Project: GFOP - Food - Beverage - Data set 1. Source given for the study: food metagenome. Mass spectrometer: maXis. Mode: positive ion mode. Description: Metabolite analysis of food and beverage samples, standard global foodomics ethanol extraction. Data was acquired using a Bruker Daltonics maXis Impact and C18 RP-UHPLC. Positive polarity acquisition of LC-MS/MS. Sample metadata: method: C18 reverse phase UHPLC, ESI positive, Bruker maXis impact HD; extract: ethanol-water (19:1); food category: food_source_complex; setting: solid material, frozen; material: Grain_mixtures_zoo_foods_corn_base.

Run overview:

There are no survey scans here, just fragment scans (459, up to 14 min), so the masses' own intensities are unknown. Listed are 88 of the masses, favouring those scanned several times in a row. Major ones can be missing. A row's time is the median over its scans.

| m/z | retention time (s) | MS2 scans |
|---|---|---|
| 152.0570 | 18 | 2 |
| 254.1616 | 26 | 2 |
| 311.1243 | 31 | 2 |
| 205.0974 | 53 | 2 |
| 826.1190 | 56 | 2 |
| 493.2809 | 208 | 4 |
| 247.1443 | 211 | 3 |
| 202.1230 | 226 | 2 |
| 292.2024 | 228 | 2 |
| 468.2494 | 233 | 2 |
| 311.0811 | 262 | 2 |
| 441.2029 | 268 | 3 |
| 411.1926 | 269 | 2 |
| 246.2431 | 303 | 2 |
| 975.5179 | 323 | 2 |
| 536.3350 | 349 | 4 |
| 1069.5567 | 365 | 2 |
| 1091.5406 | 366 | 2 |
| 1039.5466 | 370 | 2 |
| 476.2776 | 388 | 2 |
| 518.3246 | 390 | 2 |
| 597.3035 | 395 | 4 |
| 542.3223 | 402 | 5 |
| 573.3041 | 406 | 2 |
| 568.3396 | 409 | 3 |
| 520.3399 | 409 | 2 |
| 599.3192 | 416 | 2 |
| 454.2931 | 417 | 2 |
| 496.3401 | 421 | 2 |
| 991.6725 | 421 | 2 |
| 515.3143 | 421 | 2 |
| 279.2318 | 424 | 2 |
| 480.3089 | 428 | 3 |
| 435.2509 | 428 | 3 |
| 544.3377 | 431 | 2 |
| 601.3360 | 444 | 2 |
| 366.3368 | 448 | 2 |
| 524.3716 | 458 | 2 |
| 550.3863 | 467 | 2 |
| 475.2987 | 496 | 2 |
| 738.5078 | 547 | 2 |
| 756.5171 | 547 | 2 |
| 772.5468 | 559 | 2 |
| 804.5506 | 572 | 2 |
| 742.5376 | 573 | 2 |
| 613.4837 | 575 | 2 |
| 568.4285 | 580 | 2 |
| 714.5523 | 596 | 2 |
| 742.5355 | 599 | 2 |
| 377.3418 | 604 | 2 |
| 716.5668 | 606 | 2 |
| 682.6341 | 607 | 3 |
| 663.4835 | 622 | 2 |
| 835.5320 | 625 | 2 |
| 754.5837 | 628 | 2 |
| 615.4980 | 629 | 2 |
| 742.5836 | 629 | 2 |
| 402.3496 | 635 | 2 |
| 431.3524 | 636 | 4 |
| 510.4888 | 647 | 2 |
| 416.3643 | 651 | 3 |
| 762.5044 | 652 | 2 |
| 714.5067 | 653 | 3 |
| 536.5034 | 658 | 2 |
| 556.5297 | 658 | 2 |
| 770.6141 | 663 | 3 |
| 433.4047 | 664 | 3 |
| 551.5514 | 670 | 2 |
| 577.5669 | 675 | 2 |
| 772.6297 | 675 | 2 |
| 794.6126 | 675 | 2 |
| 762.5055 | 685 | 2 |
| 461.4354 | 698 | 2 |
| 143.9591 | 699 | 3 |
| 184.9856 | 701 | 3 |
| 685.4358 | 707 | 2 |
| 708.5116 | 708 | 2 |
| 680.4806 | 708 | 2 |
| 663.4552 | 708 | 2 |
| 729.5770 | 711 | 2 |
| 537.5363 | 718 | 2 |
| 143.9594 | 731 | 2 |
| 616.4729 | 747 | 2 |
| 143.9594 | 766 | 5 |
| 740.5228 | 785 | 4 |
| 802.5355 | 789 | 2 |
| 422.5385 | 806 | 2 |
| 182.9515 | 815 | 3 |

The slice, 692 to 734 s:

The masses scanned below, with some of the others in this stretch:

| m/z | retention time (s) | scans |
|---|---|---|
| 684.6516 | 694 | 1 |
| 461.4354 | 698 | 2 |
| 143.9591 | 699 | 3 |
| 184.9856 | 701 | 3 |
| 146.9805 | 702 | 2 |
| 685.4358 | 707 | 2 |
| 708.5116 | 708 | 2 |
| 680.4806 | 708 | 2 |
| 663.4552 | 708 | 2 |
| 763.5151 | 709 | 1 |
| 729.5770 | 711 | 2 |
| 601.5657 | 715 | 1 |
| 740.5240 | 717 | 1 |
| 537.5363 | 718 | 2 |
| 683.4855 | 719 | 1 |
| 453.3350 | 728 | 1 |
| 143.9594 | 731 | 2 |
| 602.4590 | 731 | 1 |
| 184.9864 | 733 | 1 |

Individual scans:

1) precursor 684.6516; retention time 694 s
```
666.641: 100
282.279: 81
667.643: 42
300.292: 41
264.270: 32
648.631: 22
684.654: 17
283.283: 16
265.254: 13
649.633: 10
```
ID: A weak lead: Cer 42:0;O4, C42H85NO5, [M+H]+.
Peaks: 264.270: C18H34N+; 265.254: C18H33O+; 282.279: C18H36NO+; 300.292: C18H38NO2+; 648.631: C42H82NO3+ (loss of 2 H2O); 666.641: C42H84NO4+ (loss of H2O); 684.654: C42H86NO5+ precursor

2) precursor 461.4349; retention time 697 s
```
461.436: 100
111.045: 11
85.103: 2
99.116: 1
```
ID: Ion formula C31H57O2+; adduct and structure open.
Peaks: 111.045: C6H7O2+; 461.436: C31H57O2+ precursor

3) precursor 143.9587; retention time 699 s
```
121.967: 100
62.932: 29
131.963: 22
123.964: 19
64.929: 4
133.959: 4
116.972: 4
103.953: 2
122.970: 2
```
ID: Reads as inorganic or metal-containing ion.

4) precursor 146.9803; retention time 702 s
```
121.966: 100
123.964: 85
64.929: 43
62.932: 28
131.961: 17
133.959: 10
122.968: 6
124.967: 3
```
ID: Reads as inorganic or metal-containing ion.

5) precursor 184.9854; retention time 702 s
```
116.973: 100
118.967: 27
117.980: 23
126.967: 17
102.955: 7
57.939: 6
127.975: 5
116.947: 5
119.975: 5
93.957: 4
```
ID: Reads as inorganic or metal-containing ion.

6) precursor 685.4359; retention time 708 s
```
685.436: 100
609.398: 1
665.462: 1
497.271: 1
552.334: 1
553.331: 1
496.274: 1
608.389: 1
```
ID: Ion formula probably C42H63NaO4P+. Another ion of the same compound would help confirm this.

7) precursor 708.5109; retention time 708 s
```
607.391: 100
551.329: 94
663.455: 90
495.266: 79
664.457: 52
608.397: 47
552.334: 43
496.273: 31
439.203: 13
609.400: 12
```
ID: Mass differences fit C2H7N to 663.455. Formula candidates: C37H76NO7P2+, score 0.32. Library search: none.

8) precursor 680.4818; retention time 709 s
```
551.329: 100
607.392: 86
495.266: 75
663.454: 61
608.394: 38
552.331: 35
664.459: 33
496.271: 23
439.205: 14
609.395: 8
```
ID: Likely Tris(2,4-di-tert-butylphenyl)phosphate, CC(C)(C)c1ccc(OP(=O)(Oc2ccc(C(C)(C)C)cc2C(C)(C)C)Oc2ccc(C(C)(C)C)cc2C(C)(C)C)c(C(C)(C)C)c1 (C42H63O4P, [M+NH4]+).
Structure candidates for C42H63O4P [M+NH4]+, most likely first: Tris(2,4-di-tert-butylphenyl)phosphate, CC(C)(C)c1ccc(OP(=O)(Oc2ccc(C(C)(C)C)cc2C(C)(C)C)Oc2ccc(C(C)(C)C)cc2C(C)(C)C)c(C(C)(C)C)c1 (83%); not listed (17%)
Peaks: 439.205: C26H32O4P+; 495.266: C30H40O4P+; 551.329: C34H48O4P+; 607.392: C38H56O4P+ (loss of C4H11N); 663.454: C42H64O4P+ (loss of NH3)

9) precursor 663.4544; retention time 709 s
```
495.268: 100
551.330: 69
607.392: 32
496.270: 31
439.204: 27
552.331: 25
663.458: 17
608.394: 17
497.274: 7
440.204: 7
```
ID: Comes out with scan 8, and together they fit one molecule, C42H63O4P, as [M+NH4]+ there and [M+H]+ here. C42H63O4P, seen as [M+H]+. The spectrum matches Tris(2,4-di-tert-butylphenyl)phosphate, CC(C)(C)c1ccc(OP(=O)(Oc2ccc(C(C)(C)C)cc2C(C)(C)C)Oc2ccc(C(C)(C)C)cc2C(C)(C)C)c(C(C)(C)C)c1 (MSI level 2).
Peaks: 439.204: C26H32O4P+; 495.268: C30H40O4P+; 551.330: C34H48O4P+; 607.392: C38H56O4P+ (loss of C4H8); 663.458: C42H64O4P+ precursor

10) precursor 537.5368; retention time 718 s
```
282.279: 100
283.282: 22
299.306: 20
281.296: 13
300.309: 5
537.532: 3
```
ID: [M+H]+ of C34H68N2O2; a weak lead is N-[2-(hexadecanoylamino)ethyl]hexadecanamide, CCCCCCCCCCCCCCCC(=O)NCCNC(=O)CCCCCCCCCCCCCCC or something close to it. Class: Fatty Acyls.
Peaks: 281.296: C18H37N2+; 282.279: C18H36NO+; 299.306: C18H39N2O+; 537.532: C34H69N2O2+ precursor

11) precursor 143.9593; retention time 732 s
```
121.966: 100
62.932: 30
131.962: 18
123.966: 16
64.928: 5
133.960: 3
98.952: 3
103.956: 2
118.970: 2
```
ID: Reads as inorganic or metal-containing ion.

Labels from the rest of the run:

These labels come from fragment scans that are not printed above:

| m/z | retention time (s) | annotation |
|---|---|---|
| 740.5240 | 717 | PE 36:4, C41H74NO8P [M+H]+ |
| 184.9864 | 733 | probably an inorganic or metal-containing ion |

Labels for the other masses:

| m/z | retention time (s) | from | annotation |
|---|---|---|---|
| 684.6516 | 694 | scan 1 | tentatively Cer 42:0;O4, C42H85NO5 [M+H]+ |
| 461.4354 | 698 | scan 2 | C31H57O2+ |
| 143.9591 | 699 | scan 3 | probably an inorganic or metal-containing ion |
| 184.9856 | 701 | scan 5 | probably an inorganic or metal-containing ion |
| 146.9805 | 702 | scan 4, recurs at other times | probably an inorganic or metal-containing ion (perhaps background, or a peak's tail) |
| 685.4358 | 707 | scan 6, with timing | probably [M+Na]+ of the molecule that gives 663.4552 (putatively Tris(2,4-di-tert-butylphenyl)phosphate), usually a lab contaminant |
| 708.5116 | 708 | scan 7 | unlabelled |
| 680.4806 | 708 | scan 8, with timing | probably [M+NH4]+ of the molecule that gives 663.4552 (putatively Tris(2,4-di-tert-butylphenyl)phosphate), usually a lab contaminant |
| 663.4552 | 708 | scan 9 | putatively Tris(2,4-di-tert-butylphenyl)phosphate, C42H63O4P [M+H]+, usually a lab contaminant |
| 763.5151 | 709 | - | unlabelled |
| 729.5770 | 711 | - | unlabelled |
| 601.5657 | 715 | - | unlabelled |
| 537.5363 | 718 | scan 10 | tentatively N-[2-(hexadecanoylamino)ethyl]hexadecanamide or an isomer, C34H68N2O2 [M+H]+, usually a lab contaminant |
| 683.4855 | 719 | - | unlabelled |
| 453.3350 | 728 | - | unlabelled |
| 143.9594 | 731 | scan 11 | probably an inorganic or metal-containing ion |
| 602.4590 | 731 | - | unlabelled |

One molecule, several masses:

- At 708 s, 3 masses probably come from one molecule, putatively Tris(2,4-di-tert-butylphenyl)phosphate (C42H63O4P), usually a lab contaminant: 663.4552 [M+H]+, 685.4358 [M+Na]+ and 680.4806 [M+NH4]+.